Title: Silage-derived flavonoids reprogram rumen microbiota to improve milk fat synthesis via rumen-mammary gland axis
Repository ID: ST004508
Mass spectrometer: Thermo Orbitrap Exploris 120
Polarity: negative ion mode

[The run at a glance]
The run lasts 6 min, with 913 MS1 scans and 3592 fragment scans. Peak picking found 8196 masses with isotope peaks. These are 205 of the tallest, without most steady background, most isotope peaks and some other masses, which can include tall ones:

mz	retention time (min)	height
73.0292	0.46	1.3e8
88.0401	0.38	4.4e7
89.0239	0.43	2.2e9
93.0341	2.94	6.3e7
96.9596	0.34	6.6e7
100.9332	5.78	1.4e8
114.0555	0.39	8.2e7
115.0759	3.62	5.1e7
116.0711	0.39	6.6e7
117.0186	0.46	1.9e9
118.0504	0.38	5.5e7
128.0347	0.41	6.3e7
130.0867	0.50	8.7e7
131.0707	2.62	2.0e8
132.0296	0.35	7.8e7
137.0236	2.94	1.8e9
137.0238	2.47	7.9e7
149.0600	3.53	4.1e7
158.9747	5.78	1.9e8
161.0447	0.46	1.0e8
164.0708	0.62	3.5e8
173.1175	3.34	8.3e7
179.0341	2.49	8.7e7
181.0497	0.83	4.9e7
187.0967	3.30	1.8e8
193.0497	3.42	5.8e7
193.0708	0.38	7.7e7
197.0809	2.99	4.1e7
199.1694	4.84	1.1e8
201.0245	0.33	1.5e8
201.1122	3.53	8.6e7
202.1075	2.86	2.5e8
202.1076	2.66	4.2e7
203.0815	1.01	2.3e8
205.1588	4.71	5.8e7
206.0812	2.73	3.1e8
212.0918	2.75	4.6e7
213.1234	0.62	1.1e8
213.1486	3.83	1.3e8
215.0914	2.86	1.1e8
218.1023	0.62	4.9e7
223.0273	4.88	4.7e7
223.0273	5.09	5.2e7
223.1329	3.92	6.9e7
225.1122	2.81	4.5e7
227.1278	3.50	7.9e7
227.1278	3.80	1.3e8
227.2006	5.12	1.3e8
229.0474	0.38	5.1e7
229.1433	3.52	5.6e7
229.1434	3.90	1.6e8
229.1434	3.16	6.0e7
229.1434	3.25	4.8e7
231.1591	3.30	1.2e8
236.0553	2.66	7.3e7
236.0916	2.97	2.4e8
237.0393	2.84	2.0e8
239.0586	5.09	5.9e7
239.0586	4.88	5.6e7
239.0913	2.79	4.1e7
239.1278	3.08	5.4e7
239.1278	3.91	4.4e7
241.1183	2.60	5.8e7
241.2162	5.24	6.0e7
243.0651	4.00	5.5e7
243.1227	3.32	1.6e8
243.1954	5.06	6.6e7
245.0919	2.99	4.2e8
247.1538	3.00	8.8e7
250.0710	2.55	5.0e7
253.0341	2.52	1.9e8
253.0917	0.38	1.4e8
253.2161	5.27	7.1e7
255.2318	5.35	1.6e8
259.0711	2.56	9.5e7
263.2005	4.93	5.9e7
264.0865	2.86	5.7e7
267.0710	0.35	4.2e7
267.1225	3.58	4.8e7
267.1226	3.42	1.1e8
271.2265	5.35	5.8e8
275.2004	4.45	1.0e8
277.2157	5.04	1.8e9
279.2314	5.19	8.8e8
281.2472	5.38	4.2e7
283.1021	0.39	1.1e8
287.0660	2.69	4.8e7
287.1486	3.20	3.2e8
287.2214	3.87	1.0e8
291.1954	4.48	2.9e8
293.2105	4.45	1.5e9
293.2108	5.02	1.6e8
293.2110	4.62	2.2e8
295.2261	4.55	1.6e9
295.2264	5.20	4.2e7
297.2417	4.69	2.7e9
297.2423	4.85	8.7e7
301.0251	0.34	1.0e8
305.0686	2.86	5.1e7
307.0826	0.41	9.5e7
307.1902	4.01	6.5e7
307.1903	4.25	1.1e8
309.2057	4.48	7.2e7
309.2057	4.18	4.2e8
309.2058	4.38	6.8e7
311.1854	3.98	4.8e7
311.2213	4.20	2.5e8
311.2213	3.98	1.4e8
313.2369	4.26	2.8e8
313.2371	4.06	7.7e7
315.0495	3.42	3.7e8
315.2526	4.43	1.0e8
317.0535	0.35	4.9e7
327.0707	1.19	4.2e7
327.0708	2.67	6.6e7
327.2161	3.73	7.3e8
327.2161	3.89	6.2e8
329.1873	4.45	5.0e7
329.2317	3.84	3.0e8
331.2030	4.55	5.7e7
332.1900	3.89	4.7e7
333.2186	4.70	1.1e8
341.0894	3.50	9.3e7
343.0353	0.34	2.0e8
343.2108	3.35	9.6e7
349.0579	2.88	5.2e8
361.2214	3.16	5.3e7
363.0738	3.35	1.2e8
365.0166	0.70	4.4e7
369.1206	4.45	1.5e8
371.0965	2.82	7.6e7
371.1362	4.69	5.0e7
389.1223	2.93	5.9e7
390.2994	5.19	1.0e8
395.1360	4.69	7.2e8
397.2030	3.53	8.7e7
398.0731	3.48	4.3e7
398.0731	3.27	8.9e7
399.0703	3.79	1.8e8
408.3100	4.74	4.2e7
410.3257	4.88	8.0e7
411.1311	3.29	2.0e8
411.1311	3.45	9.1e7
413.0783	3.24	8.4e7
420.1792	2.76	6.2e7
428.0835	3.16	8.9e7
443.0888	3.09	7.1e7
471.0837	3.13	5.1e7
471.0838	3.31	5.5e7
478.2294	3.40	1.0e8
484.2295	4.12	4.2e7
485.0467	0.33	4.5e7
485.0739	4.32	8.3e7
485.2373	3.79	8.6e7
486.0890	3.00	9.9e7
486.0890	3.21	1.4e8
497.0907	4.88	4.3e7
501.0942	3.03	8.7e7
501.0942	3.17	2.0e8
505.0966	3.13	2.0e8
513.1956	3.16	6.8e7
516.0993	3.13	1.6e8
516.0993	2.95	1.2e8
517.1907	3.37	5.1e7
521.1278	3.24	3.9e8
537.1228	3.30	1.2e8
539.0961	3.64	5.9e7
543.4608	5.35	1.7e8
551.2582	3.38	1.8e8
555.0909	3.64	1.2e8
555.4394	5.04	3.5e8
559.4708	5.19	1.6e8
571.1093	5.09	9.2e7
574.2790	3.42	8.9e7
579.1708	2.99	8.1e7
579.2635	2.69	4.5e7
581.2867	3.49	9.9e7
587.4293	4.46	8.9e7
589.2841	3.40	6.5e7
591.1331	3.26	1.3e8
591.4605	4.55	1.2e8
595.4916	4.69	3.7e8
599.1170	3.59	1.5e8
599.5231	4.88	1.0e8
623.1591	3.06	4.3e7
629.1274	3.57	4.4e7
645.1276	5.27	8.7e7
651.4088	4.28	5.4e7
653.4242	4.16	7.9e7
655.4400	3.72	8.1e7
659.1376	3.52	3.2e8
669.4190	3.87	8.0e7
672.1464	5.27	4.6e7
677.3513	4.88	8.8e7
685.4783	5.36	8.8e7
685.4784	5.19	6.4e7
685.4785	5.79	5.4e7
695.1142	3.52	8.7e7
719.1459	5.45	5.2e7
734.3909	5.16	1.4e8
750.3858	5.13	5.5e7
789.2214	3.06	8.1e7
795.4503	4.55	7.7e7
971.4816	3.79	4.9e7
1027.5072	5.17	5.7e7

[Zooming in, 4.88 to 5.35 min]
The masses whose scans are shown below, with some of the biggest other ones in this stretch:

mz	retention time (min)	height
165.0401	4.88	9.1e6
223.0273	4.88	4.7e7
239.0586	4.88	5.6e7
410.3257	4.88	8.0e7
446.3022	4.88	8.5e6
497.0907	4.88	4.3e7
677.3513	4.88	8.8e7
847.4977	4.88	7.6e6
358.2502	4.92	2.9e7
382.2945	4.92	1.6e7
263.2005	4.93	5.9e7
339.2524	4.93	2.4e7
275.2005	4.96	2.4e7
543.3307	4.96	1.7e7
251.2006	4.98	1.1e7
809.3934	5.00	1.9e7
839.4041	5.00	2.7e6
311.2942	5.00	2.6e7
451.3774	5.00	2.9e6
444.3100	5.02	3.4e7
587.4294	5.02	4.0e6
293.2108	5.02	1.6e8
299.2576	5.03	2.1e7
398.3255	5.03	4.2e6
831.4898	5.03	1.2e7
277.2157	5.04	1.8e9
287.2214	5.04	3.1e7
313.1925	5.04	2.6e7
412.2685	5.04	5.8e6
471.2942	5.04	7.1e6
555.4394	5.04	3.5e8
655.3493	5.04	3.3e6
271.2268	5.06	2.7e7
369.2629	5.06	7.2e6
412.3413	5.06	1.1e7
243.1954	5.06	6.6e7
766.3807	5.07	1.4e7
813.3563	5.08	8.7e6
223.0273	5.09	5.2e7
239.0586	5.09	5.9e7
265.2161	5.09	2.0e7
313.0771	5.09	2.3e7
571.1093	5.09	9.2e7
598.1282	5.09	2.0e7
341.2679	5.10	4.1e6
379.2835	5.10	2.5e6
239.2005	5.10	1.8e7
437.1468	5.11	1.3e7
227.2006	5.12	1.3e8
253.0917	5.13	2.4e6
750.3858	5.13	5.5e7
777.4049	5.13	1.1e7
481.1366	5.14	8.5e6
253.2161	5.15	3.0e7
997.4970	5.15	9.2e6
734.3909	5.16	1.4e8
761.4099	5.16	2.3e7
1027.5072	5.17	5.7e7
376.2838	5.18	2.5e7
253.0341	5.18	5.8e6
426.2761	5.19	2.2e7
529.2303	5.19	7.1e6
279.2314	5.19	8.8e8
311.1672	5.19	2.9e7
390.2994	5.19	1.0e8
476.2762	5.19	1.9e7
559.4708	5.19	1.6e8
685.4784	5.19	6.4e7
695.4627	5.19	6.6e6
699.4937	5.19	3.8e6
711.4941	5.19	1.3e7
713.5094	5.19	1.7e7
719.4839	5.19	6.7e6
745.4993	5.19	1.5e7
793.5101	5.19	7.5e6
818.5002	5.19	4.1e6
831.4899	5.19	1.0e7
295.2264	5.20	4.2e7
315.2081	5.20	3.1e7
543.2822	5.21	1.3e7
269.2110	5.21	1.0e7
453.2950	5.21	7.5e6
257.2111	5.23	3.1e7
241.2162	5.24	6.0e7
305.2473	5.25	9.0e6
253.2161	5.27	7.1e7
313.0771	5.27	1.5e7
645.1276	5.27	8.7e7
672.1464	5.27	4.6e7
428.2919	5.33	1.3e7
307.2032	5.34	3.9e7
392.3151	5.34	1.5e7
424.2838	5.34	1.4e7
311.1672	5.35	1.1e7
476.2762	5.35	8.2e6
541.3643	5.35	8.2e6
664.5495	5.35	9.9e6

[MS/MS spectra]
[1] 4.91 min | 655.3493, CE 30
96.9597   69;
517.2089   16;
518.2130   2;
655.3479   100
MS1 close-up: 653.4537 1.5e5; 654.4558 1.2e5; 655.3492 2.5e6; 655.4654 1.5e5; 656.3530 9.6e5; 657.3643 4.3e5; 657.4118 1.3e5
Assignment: Ranked ion formulas (unconfirmed): C34H55O10S-, score 0.76. If right, neutral C34H56O10S, [M-H]-. If C34H55O10S-: assigned ions: 517.2089 C24H37O10S-, 96.9597 HO4S-.

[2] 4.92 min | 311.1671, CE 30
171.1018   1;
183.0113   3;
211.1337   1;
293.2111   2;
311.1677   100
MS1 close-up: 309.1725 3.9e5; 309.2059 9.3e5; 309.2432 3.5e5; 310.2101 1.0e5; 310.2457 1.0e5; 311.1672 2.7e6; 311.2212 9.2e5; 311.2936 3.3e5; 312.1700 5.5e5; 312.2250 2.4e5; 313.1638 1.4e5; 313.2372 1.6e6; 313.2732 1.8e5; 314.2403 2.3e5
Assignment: Tentative composition C17H27O3S-.
Peak assignments:
311.1677 C17H27O3S- precursor
211.1337 C12H19O3-
183.0113 C8H7O3S-
171.1018 C9H15O3-
Structure candidates for C17H28O3S [M-H]-, most likely first:
4-undecylbenzenesulfonic acid, CCCCCCCCCCCc1ccc(S(=O)(=O)O)cc1 0.28
none of these 0.72

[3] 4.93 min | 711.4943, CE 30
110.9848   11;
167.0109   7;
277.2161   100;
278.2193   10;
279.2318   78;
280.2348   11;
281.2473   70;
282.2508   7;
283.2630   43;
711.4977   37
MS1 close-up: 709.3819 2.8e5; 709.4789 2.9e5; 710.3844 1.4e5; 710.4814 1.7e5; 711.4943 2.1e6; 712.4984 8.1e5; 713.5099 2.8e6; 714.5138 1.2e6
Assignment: Likely formula C40H73O8P ([M-H]-, ion C40H72O8P-). Likely class: Glycerophospholipids.
Peak assignments:
711.4977 C40H72O8P- precursor
283.2630 C18H35O2-
281.2473 C18H33O2-
279.2318 C18H31O2-
277.2161 C18H29O2-
167.0109 C4H8O5P-
110.9848 CH4O4P-

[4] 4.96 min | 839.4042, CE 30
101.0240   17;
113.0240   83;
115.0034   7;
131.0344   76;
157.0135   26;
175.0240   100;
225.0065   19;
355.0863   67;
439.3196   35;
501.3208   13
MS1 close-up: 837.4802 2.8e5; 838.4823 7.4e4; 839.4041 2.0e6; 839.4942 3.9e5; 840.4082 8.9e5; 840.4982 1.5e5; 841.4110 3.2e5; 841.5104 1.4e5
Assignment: Ion formula C42H63O17-; adduct and structure open.
Peak assignments:
501.3208 C30H45O6-
439.3196 C29H43O3-
355.0863 C12H19O12-
175.0240 C6H7O6-
157.0135 C6H5O5-
131.0344 C5H7O4-
115.0034 C4H3O4-
113.0240 C5H5O3-
101.0240 C4H5O3-

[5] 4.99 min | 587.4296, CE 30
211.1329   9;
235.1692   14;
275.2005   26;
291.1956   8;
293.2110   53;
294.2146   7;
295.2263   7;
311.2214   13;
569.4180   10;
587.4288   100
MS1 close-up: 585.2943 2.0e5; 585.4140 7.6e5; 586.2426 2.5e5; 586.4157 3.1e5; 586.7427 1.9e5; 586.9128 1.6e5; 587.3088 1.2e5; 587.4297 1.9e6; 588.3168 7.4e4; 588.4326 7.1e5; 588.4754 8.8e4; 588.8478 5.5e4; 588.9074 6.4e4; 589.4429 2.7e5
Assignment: Tentative composition C36H59O6-.
Peak assignments:
587.4288 C36H59O6- precursor
569.4180 C36H57O5- loss of H2O
311.2214 C18H31O4-
295.2263 C18H31O3-
293.2110 C18H29O3-
291.1956 C18H27O3-
275.2005 C18H27O2-
235.1692 C15H23O2-
211.1329 C12H19O3-

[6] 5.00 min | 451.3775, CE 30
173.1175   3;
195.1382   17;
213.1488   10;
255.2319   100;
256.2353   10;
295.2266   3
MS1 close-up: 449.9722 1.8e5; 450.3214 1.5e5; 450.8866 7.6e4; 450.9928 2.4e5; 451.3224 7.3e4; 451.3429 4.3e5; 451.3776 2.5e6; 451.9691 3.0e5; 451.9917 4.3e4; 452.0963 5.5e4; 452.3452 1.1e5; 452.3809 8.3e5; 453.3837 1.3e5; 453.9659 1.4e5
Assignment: Likely formula C28H52O4 ([M-H]-, ion C28H51O4-).
Peak assignments:
255.2319 C16H31O2-
213.1488 C12H21O3-
195.1382 C12H19O2-
Structure candidates for C28H52O4 [M-H]-, most likely first:
CCCC=CC(CCCCCC(=O)O)OC(=O)CCCCCCCCCCCCCCC (in silico) 0.06
CCCCCCC=CCC(CC(=O)O)OC(=O)CCCCCCCCCCCCCCC (in silico) 0.04
none of these 0.90

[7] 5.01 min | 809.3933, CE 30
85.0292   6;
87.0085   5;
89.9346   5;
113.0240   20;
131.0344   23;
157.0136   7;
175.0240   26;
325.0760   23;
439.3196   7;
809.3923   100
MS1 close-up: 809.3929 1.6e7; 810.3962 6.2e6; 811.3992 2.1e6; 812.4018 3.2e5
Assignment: Likely formula C41H62O16 ([M-H]-, ion C41H61O16-).
Peak assignments:
809.3923 C41H61O16- precursor
439.3196 C29H43O3-
325.0760 C11H17O11-
175.0240 C6H7O6-
157.0136 C6H5O5-
131.0344 C5H7O4-
113.0240 C5H5O3-
87.0085 C3H3O3-
85.0292 C4H5O2-

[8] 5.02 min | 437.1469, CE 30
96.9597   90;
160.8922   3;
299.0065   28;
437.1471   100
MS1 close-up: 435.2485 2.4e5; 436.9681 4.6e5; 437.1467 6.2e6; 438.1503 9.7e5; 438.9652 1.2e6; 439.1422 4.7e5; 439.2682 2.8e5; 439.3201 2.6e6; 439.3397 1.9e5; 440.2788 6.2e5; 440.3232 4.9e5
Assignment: Ranked ion formulas (unconfirmed): C18H29O10S-, score 0.13.

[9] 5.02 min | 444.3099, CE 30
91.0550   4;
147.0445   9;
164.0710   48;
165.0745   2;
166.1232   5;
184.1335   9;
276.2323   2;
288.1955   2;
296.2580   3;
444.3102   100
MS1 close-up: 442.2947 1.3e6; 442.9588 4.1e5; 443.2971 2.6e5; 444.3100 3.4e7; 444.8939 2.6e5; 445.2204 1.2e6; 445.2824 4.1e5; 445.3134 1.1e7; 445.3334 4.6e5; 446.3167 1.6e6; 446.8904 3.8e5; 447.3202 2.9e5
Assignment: Likely formula C27H43NO4 ([M-H]-, ion C27H42NO4-).
Peak assignments:
444.3102 C27H42NO4- precursor
296.2580 C18H34NO2-
184.1335 C10H18NO2-
166.1232 C10H16NO-
164.0710 C9H10NO2-
147.0445 C9H7O2-
91.0550 C7H7-

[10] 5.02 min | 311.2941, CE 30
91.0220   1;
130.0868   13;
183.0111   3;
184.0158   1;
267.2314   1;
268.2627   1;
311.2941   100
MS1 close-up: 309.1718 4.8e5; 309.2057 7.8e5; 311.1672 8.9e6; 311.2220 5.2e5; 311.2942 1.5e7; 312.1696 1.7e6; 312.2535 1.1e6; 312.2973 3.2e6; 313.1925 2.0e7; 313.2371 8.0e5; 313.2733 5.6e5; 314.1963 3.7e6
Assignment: Likely formula C20H40O2 ([M-H]-, ion C20H39O2-).

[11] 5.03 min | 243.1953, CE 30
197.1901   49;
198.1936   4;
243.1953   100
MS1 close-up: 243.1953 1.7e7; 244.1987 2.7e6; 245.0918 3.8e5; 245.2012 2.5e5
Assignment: Ion formula C14H27O3-; adduct and structure open. Likely class: Fatty Acyls.
Peak assignments:
243.1953 C14H27O3- precursor
197.1901 C13H25O- loss of CH2O2

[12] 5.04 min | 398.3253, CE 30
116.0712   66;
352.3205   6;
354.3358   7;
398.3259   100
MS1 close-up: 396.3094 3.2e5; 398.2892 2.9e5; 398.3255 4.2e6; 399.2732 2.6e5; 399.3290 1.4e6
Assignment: Ion formula C23H44NO4-; adduct and structure open. Likely class: Carboxylic acids and derivatives.
Peak assignments:
398.3259 C23H44NO4- precursor
354.3358 C22H44NO2- loss of CO2
352.3205 C22H42NO2- loss of CH2O2
116.0712 C5H10NO2-

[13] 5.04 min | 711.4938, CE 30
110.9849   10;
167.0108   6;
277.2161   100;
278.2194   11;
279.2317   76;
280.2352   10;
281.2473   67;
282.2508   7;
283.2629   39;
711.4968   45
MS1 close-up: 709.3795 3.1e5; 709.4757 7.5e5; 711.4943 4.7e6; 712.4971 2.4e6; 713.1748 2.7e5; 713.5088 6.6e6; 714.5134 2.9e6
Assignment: Likely formula C40H73O8P ([M-H]-, ion C40H72O8P-).
Peak assignments:
711.4968 C40H72O8P- precursor
283.2629 C18H35O2-
281.2473 C18H33O2-
279.2317 C18H31O2-
277.2161 C18H29O2-
167.0108 C4H8O5P-
110.9849 CH4O4P-

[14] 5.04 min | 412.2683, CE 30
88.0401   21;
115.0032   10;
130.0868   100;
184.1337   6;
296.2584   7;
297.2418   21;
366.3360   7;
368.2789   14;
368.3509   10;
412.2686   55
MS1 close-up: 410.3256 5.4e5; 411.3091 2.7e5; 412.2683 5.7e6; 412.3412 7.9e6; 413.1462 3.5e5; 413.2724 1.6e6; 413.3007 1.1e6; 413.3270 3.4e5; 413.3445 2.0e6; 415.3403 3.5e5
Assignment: Likely formula C22H39NO6 ([M-H]-, ion C22H38NO6-). Likely class: Carboxylic acids and derivatives.
Peak assignments:
412.2686 C22H38NO6- precursor
368.2789 C21H38NO4- loss of CO2
297.2418 C18H33O3-
296.2584 C18H34NO2-
184.1337 C10H18NO2-
130.0868 C6H12NO2-
115.0032 C4H3O4-
88.0401 C3H6NO2-

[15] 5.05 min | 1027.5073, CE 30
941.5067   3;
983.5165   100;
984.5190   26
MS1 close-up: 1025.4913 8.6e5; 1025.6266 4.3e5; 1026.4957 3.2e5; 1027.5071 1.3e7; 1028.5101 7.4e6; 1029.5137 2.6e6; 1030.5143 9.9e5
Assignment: Likely formula C51H80O21 ([M-H]-, ion C51H79O21-). Likely class: Prenol lipids.
Peak assignments:
983.5165 C50H79O19- loss of CO2
Structure candidates for C51H80O21 [M-H]-, most likely first:
3-(4'O-Malonyl)Rha(1-2)Gal(1-2)GluA-Soyasaponenol B( NMR), CC1OC(OC2C(OC3C(OC4CCC5(C)C(CCC6(C)C5CC=C5C7CC(C)(C)CC(O)C7(C)CCC56C)C4(C)CO)OC(C(=O)O)C(O)C3O)OC(CO)C(O)C2O)C(O)C(O)C1OC(=O)CC(=O)O 0.16
CC1OC(OC2CCC3(C)C(CCC4(C)C3C=CC35OCC6(CCC(C)(C)CC63)C(O)CC45C)C2(C)CO)C(OC2OC(COC(=O)CC(=O)O)C(O)C(O)C2O)C(OC2OC(CO)C(O)C(O)C2O)C1O 0.06
none of these 0.78

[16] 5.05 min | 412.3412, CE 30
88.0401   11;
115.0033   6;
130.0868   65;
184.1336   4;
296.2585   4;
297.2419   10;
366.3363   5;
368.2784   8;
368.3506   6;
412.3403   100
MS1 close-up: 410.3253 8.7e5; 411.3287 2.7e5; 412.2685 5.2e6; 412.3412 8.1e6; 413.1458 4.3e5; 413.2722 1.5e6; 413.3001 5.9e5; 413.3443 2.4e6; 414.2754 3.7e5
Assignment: Ion formula C24H46NO4-; adduct and structure open. Likely class: Carboxylic acids and derivatives.
Peak assignments:
412.3403 C24H46NO4- precursor
368.2784 C21H38NO4- loss of C3H8
366.3363 C23H44NO2- loss of CH2O2
297.2419 C18H33O3-
296.2585 C18H34NO2-
184.1336 C10H18NO2-
130.0868 C6H12NO2-
115.0033 C4H3O4-
88.0401 C3H6NO2-

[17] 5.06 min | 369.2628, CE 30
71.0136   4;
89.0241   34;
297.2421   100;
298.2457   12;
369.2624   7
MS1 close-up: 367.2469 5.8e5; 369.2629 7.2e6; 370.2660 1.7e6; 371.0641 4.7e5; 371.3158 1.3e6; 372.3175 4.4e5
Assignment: Ion formula C21H37O5-; adduct and structure open. Likely class: Fatty Acyls.
Peak assignments:
369.2624 C21H37O5- precursor
297.2421 C18H33O3- loss of C3H4O2
89.0241 C3H5O3-
71.0136 C3H3O2-

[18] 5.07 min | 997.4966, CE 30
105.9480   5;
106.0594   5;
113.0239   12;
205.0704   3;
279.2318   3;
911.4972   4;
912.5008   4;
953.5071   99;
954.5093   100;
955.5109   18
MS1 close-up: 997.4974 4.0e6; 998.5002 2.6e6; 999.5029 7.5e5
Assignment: Likely formula C50H78O20 ([M-H]-, ion C50H77O20-). Much of the strong signal is not assigned to this ion.

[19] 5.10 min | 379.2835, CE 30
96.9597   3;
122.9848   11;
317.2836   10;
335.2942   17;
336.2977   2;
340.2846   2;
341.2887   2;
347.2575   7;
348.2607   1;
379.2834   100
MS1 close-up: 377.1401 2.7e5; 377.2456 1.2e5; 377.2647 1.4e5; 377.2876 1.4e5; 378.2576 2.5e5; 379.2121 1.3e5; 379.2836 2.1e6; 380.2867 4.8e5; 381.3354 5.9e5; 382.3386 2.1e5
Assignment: Likely formula C23H40O4 ([M-H]-, ion C23H39O4-).
Peak assignments:
379.2834 C23H39O4- precursor
347.2575 C22H35O3- loss of CH4O
335.2942 C22H39O2- loss of CO2
317.2836 C22H37O- loss of CH2O3

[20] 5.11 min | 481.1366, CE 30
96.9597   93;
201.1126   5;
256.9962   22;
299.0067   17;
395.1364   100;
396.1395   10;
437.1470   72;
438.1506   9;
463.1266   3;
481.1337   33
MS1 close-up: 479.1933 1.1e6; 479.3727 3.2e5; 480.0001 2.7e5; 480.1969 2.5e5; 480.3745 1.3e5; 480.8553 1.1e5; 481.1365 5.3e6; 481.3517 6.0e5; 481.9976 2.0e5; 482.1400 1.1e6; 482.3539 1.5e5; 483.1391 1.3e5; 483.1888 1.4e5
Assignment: Likely formula C19H30O12S ([M-H]-, ion C19H29O12S-).
Peak assignments:
481.1337 C19H29O12S- precursor
437.1470 C18H29O10S- loss of CO2
395.1364 C16H27O9S- loss of C3H2O3
299.0067 C8H11O10S-
256.9962 C6H9O9S-
201.1126 C10H17O4-
96.9597 HO4S-

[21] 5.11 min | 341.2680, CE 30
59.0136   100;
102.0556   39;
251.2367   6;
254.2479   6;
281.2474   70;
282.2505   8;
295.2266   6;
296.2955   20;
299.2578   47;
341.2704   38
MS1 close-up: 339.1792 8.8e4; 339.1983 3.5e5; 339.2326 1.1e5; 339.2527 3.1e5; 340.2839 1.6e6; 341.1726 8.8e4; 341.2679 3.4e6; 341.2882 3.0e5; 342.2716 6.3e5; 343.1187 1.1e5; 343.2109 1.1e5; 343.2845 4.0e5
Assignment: Ion formula C20H37O4-; adduct and structure open.
Peak assignments:
341.2704 C20H37O4- precursor
299.2578 C18H35O3- loss of C2H2O
295.2266 C18H31O3- loss of C2H6O
281.2474 C18H33O2- loss of C2H4O2
251.2367 C17H31O- loss of C3H6O3
59.0136 C2H3O2-

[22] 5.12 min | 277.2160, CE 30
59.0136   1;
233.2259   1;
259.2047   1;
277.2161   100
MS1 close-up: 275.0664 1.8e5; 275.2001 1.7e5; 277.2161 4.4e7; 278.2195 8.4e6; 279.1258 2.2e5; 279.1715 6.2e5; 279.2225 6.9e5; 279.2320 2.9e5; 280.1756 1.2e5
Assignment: Ion formula C18H29O2-; adduct and structure open. Likely class: Fatty Acyls. May be an in-source fragment.
Peak assignments:
277.2161 C18H29O2- precursor
259.2047 C18H27O- loss of H2O
233.2259 C17H29- loss of CO2
59.0136 C2H3O2-

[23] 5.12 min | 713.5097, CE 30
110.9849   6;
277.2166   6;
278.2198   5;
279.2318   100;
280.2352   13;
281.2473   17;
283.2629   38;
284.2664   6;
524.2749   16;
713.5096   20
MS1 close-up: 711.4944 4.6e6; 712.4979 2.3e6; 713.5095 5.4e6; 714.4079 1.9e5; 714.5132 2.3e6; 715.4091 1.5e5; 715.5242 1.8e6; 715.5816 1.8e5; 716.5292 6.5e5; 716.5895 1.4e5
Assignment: Level 3: C40H75O8P | [M-H]- | *OCC(COP(=O)(O)OC)O* with * = 2 chains, 36:2 in total or isomer.
Peak assignments:
713.5096 C40H74O8P- precursor
283.2629 C18H35O2-
281.2473 C18H33O2-
279.2318 C18H31O2-
110.9849 CH4O4P-

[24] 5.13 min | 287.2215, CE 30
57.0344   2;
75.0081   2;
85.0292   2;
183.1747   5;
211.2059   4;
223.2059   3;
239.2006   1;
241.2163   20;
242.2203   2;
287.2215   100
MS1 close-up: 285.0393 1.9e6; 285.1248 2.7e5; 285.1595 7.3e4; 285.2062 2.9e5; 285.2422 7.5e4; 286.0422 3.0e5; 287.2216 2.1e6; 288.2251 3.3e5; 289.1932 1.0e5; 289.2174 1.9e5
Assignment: Ion formula C16H31O4-; adduct and structure open. Likely class: Fatty Acyls.
Peak assignments:
287.2215 C16H31O4- precursor
241.2163 C15H29O2- loss of CH2O2
239.2006 C15H27O2- loss of CH4O2
223.2059 C15H27O- loss of CH2O2 + H2O
211.2059 C14H27O- loss of C2H4O3
183.1747 C12H23O-
85.0292 C4H5O2-
75.0081 C2H3O3-
57.0344 C3H5O-

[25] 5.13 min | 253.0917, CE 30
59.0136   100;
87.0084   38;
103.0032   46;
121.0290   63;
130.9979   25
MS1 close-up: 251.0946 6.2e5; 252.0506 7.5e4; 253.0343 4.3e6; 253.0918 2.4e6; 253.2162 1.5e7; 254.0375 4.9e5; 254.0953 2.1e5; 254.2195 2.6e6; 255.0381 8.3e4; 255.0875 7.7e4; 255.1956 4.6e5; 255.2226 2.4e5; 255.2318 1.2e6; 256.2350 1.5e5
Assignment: Ion formula C9H17O8-; adduct and structure open.
Peak assignments:
130.9979 C4H3O5-
121.0290 C7H5O2-
103.0032 C3H3O4-
87.0084 C3H3O3-
59.0136 C2H3O2-
Structure candidates for C7H14O6 [M+CH3COO]-, most likely first:
Quebrachitol, COC1C(O)C(O)C(O)C(O)C1O 0.10
Methyl beta-galactoside, COC1OC(CO)C(O)C(O)C1O 0.04
none of these 0.86

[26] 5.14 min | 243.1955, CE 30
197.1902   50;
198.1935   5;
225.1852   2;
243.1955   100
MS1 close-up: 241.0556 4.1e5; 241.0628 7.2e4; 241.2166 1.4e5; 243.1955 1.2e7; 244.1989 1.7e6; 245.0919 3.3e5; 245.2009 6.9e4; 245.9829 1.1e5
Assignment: Ion formula C14H27O3-; adduct and structure open. Likely class: Fatty Acyls.
Peak assignments:
243.1955 C14H27O3- precursor
197.1902 C13H25O- loss of CH2O2

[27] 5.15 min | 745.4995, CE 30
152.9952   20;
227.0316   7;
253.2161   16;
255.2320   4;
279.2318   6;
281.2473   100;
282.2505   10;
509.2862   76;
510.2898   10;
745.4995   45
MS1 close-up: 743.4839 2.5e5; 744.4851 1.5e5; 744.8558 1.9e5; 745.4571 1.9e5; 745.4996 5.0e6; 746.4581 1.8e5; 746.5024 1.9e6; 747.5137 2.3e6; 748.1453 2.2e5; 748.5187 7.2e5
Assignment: The fragments point to phosphatidylglycerol (or its isomer BMP): PG 16:1_18:1, C40H75O10P, [M-H]-.
Peak assignments:
745.4995 C40H74O10P- precursor
509.2862 C24H46O9P-
281.2473 C18H33O2-
279.2318 C18H31O2-
255.2320 C16H31O2-
253.2161 C16H29O2-
227.0316 C6H12O7P-
152.9952 C3H6O5P-

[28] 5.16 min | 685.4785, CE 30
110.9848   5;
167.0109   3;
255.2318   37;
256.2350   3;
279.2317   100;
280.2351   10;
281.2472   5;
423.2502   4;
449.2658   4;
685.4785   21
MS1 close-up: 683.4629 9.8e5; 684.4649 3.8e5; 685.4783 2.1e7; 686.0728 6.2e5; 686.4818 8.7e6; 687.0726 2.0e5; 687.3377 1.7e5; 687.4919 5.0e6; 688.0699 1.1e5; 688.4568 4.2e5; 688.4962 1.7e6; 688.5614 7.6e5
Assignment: Likely formula C38H71O8P ([M-H]-, ion C38H70O8P-). Likely class: Glycerophospholipids.
Peak assignments:
685.4785 C38H70O8P- precursor
423.2502 C20H40O7P-
281.2472 C18H33O2-
279.2317 C18H31O2-
255.2318 C16H31O2-
110.9848 CH4O4P-
Structure candidates for C38H71O8P [M-H]-, most likely first:
CCCCCC=CCC=CCCCCCCCC(=O)OCC(COP(=O)(O)OC)OC(=O)CCCCCCCCCCCCCCC (in silico) 0.13
CCCCCCC=CCCCCCCCC(=O)OCC(COP(=O)(O)OC)OC(=O)CCCCCCCC=CCCCCCCCC 0.11
CCCCCCCC=CCCCCCCCC(=O)OCC(COP(=O)(O)OC)OC(=O)CCCCCCCC=CCCCCCCC 0.04
none of these 0.72

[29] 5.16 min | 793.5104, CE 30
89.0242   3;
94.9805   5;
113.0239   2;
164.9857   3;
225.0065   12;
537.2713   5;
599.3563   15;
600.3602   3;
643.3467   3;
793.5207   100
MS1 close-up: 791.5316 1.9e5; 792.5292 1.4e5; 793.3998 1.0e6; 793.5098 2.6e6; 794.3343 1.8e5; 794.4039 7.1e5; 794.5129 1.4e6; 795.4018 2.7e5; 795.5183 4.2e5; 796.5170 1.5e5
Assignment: Lipid: SQDG 32:0 (C41H78O12S, [M-H]-).
Peak assignments:
537.2713 C25H45O10S-
225.0065 C6H9O7S-
164.9857 C4H5O5S-
113.0239 C5H5O3-
94.9805 CH3O3S-
89.0242 C3H5O3-

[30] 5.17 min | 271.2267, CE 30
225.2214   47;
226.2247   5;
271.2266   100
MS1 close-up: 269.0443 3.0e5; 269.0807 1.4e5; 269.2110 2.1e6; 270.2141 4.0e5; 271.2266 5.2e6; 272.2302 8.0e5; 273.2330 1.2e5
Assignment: Ion formula C16H31O3-; adduct and structure open. Likely class: Fatty Acyls.
Peak assignments:
271.2266 C16H31O3- precursor
225.2214 C15H29O- loss of CH2O2

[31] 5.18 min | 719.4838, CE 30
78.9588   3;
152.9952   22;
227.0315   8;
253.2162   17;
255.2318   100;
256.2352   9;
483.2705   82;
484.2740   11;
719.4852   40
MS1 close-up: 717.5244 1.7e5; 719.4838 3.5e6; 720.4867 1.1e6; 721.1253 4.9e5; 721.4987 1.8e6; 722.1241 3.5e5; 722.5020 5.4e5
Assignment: The fragments point to phosphatidylglycerol (or its isomer BMP): PG 16:0_16:1, C38H73O10P, [M-H]-.
Peak assignments:
719.4852 C38H72O10P- precursor
483.2705 C22H44O9P-
255.2318 C16H31O2-
253.2162 C16H29O2-
227.0315 C6H12O7P-
152.9952 C3H6O5P-

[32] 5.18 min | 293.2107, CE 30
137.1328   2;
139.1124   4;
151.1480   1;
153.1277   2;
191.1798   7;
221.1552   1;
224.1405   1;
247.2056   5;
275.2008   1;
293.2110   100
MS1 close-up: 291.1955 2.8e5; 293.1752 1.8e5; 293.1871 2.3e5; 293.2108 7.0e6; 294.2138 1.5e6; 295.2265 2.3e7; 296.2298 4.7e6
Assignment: Ion formula C18H29O3-; adduct and structure open.
Peak assignments:
293.2110 C18H29O3- precursor
275.2008 C18H27O2- loss of H2O
247.2056 C17H27O- loss of CH2O2
224.1405 C13H20O3-•
191.1798 C14H23-
153.1277 C10H17O-
151.1480 C11H19-
139.1124 C9H15O-
137.1328 C10H17-

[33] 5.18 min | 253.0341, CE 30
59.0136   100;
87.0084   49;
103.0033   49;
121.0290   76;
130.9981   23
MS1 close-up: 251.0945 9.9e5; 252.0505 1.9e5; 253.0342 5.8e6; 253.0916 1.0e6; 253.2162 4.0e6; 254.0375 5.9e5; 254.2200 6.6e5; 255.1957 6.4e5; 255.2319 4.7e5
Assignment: Ion formula C11H9O7-; adduct and structure open. Likely class: Benzene and substituted derivatives.
Peak assignments:
130.9981 C4H3O5-
121.0290 C7H5O2-
103.0033 C3H3O4-
87.0084 C3H3O3-
59.0136 C2H3O2-

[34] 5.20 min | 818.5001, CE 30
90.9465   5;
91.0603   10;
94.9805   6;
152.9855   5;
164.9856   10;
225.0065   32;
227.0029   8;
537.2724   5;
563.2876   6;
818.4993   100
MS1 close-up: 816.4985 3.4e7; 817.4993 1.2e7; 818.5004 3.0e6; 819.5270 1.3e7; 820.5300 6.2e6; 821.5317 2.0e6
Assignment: No confident match or formula.

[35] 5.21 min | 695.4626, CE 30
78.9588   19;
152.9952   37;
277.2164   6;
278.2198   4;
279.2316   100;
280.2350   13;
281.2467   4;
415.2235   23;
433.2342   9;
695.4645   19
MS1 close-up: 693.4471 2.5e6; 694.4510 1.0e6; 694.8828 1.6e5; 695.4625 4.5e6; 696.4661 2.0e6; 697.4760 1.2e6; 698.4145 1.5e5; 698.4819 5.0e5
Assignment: PA 18:2_18:2, C39H69O8P, [M-H]-; phosphatidic acid by its class-specific fragments.
Peak assignments:
695.4645 C39H68O8P- precursor
433.2342 C21H38O7P-
415.2235 C21H36O6P-
281.2467 C18H33O2-
279.2316 C18H31O2-
277.2164 C18H29O2-
152.9952 C3H6O5P-
78.9588 O3P-

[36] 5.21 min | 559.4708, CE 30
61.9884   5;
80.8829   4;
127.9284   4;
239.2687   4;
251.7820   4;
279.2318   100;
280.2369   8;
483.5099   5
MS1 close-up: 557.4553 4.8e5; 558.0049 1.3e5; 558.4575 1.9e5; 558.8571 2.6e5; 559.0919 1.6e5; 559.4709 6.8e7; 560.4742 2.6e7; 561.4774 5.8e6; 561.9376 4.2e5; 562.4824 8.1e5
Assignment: Ion formula C36H63O4-; adduct and structure open. A better scan would help confirm this.
Peak assignments:
279.2318 C18H31O2-

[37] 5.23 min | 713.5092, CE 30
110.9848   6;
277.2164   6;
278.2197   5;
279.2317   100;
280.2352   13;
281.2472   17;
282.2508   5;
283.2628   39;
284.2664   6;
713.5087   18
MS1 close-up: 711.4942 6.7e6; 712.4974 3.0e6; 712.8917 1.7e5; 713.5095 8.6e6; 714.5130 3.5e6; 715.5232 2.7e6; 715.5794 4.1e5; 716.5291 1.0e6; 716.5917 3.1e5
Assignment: [M-H]- of *OCC(COP(=O)(O)OC)O* with * = 2 chains, 36:2 in total, C40H75O8P; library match, given at the level the spectrum supports.
Peak assignments:
713.5087 C40H74O8P- precursor
283.2628 C18H35O2-
281.2472 C18H33O2-
279.2317 C18H31O2-
110.9848 CH4O4P-

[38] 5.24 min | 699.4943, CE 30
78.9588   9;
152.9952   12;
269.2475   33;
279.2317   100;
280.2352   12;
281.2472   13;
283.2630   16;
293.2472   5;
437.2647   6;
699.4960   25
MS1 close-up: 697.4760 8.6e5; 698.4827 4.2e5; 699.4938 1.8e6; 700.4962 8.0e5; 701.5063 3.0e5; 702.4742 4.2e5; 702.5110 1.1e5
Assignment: Fragments are those of a phosphatidic acid. Mass fits PA 36:2, C39H73O8P, as [M-H]-.
Peak assignments:
699.4960 C39H72O8P- precursor
437.2647 C21H42O7P-
293.2472 C19H33O2-
283.2630 C18H35O2-
281.2472 C18H33O2-
279.2317 C18H31O2-
269.2475 C17H33O2-
152.9952 C3H6O5P-
78.9588 O3P-

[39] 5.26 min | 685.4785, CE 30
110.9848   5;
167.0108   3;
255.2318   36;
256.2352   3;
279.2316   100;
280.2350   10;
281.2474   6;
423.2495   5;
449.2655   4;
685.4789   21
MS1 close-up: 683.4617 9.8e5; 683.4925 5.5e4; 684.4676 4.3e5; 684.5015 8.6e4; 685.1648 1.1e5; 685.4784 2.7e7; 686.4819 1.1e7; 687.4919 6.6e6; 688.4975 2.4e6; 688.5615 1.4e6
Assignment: Likely formula C38H71O8P ([M-H]-, ion C38H70O8P-).
Peak assignments:
685.4789 C38H70O8P- precursor
423.2495 C20H40O7P-
281.2474 C18H33O2-
279.2316 C18H31O2-
255.2318 C16H31O2-
110.9848 CH4O4P-
Structure candidates for C38H71O8P [M-H]-, most likely first:
CCCCCC=CCC=CCCCCCCCC(=O)OCC(COP(=O)(O)OC)OC(=O)CCCCCCCCCCCCCCC (in silico) 0.13
CCCCCCC=CCCCCCCCC(=O)OCC(COP(=O)(O)OC)OC(=O)CCCCCCCC=CCCCCCCCC 0.11
CCCCCCCC=CCCCCCCCC(=O)OCC(COP(=O)(O)OC)OC(=O)CCCCCCCC=CCCCCCCC 0.04
none of these 0.72

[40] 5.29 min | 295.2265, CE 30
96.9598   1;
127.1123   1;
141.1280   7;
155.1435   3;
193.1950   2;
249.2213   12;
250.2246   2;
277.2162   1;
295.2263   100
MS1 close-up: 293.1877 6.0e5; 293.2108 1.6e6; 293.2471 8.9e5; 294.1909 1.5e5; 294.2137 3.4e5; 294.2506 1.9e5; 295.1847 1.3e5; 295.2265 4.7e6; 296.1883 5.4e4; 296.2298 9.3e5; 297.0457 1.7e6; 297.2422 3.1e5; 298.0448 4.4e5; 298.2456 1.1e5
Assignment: FA 18:2;O, C18H32O3, [M-H]- (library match).
Peak assignments:
295.2263 C18H31O3- precursor
277.2162 C18H29O2- loss of H2O
249.2213 C17H29O- loss of CH2O2
155.1435 C10H19O-
141.1280 C9H17O-
127.1123 C8H15O-

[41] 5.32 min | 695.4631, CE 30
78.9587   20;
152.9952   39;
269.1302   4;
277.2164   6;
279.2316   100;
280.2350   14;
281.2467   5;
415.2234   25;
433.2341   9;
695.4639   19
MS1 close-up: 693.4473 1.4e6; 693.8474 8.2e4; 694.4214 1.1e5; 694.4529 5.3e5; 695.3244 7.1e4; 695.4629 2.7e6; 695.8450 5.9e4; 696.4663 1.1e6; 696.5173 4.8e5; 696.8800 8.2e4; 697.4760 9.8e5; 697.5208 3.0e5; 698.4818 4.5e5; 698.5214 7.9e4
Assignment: PA 18:2_18:2, C39H69O8P, [M-H]-; phosphatidic acid by its class-specific fragments.
Peak assignments:
695.4639 C39H68O8P- precursor
433.2341 C21H38O7P-
415.2234 C21H36O6P-
281.2467 C18H33O2-
279.2316 C18H31O2-
277.2164 C18H29O2-
269.1302 C14H22O3P-
152.9952 C3H6O5P-
78.9587 O3P-

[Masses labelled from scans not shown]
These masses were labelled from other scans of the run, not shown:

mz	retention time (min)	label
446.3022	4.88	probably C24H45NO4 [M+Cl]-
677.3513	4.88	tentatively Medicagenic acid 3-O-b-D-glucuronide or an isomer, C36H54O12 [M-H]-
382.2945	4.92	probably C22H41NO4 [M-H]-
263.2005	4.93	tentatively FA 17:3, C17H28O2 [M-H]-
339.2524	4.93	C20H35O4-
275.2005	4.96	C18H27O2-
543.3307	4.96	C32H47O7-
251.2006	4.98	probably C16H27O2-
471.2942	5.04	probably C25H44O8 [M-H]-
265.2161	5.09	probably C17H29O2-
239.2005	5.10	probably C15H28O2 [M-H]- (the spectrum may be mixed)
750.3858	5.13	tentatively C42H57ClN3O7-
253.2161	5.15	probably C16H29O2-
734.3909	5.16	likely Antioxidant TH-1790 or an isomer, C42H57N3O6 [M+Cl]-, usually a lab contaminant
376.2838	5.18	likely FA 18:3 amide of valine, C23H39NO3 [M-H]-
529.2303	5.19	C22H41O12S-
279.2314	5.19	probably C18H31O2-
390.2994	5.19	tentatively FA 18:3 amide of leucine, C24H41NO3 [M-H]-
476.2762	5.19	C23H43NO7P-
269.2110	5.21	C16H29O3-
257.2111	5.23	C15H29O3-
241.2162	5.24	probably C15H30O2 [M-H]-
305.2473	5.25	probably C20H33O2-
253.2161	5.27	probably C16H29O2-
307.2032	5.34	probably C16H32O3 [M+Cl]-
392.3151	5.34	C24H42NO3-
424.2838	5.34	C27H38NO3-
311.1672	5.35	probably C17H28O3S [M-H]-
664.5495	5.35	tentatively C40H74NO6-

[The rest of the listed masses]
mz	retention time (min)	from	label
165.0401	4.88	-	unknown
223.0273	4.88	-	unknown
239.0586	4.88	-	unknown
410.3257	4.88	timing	probably [M-H]- of the molecule that gives 446.3022 (C24H45NO4)
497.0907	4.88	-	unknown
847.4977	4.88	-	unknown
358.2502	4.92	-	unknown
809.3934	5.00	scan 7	probably C41H62O16 [M-H]-
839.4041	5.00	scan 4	C42H63O17-
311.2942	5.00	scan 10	probably C20H40O2 [M-H]-
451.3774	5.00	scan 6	probably C28H52O4 [M-H]-
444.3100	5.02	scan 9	probably C27H43NO4 [M-H]-
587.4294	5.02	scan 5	tentatively C36H59O6-
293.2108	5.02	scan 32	C18H29O3-
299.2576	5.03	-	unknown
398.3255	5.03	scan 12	C23H44NO4-
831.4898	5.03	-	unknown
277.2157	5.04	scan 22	C18H29O2-, which with 313.1925 and 555.4394 fits [M-H]- of C18H30O2
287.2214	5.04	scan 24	C16H31O4-
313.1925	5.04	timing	probably [M+Cl]- of the molecule that gives 277.2157 (C18H30O2)
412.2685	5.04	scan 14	probably C22H39NO6 [M-H]-
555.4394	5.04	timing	probably [2M-H]- of the molecule that gives 277.2157 (C18H30O2)
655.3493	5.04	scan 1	unknown
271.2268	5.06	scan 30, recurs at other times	C16H31O3- (perhaps background, or a peak's tail)
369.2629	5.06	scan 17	C21H37O5-
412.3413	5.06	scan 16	C24H46NO4-
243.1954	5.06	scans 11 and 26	C14H27O3-
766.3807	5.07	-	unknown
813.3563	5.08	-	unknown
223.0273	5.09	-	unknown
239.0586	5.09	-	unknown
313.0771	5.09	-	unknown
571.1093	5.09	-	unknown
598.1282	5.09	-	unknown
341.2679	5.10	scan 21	C20H37O4-
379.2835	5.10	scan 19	probably C23H40O4 [M-H]-
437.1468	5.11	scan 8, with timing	probably an in-source fragment of the molecule that gives 481.1366 (C19H30O12S)
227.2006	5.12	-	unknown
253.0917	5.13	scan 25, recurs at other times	C9H17O8- (perhaps background, or a peak's tail)
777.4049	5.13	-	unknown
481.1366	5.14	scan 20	probably C19H30O12S [M-H]-
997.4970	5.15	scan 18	probably C50H78O20 [M-H]- (the spectrum may be mixed)
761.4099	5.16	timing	probably [M+NO3]- of the molecule that gives 734.3909 (likely Antioxidant TH-1790 or an isomer), usually a lab contaminant
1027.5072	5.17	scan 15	probably C51H80O21 [M-H]-
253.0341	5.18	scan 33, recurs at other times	C11H9O7- (perhaps background, or a peak's tail)
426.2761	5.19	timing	probably [M+Cl]- of the molecule that gives 390.2994 (tentatively FA 18:3 amide of leucine)
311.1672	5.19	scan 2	tentatively C17H27O3S-
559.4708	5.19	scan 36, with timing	probably [2M-H]- of the molecule that gives 279.2314 (C18H32O2)
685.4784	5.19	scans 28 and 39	probably C38H71O8P [M-H]-
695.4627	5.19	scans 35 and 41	PA 18:2_18:2, C39H69O8P [M-H]-
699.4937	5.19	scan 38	PA 36:2, C39H73O8P [M-H]-
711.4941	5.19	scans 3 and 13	probably C40H73O8P [M-H]-
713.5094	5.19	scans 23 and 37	probably C40H75O8P [M-H]-
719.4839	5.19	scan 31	PG 16:0_16:1 or its isomer BMP, C38H73O10P [M-H]-
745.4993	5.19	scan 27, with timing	PG 16:1_18:1 or its isomer BMP, C40H75O10P [M-H]-, though it may just be [M+HCOO]- of the molecule that gives 699.4937 (PA 36:2)
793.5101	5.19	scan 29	SQDG 32:0, C41H78O12S [M-H]-
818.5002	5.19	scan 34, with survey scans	probably an isotope peak of 815.4949
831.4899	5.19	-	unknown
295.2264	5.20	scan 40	putatively FA 18:2;O, C18H32O3 [M-H]-
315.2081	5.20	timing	probably [M+Cl]- of the molecule that gives 279.2314 (C18H32O2)
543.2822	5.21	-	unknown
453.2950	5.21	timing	probably [M+NO3]- of the molecule that gives 390.2994 (tentatively FA 18:3 amide of leucine)
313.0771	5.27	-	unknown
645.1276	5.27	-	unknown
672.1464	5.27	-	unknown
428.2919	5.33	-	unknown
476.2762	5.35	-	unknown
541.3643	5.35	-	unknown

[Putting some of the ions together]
- At 4.88 min, 2 masses probably come from one molecule, C24H45NO4: 446.3022 [M+Cl]- and 410.3257 [M-H]-.
- At 5.04 min, 3 masses probably come from one molecule, C18H30O2: 277.2157 [M-H]-, 313.1925 [M+Cl]- and 555.4394 [2M-H]-.
- At 5.14 min, 2 masses probably come from one molecule, C19H30O12S: 481.1366 [M-H]- and 437.1468 fragment.
- At 5.16 min, 2 masses probably come from one molecule, likely Antioxidant TH-1790 or an isomer (C42H57N3O6), usually a lab contaminant: 734.3909 [M+Cl]- and 761.4099 [M+NO3]-.
- At 5.19 min, 3 masses probably come from one molecule, tentatively FA 18:3 amide of leucine (C24H41NO3): 390.2994 [M-H]-, 426.2761 [M+Cl]- and 453.2950 [M+NO3]-.
- At 5.19 min, 3 masses probably come from one molecule, C18H32O2: 279.2314 [M-H]-, 315.2081 [M+Cl]- and 559.4708 [2M-H]-.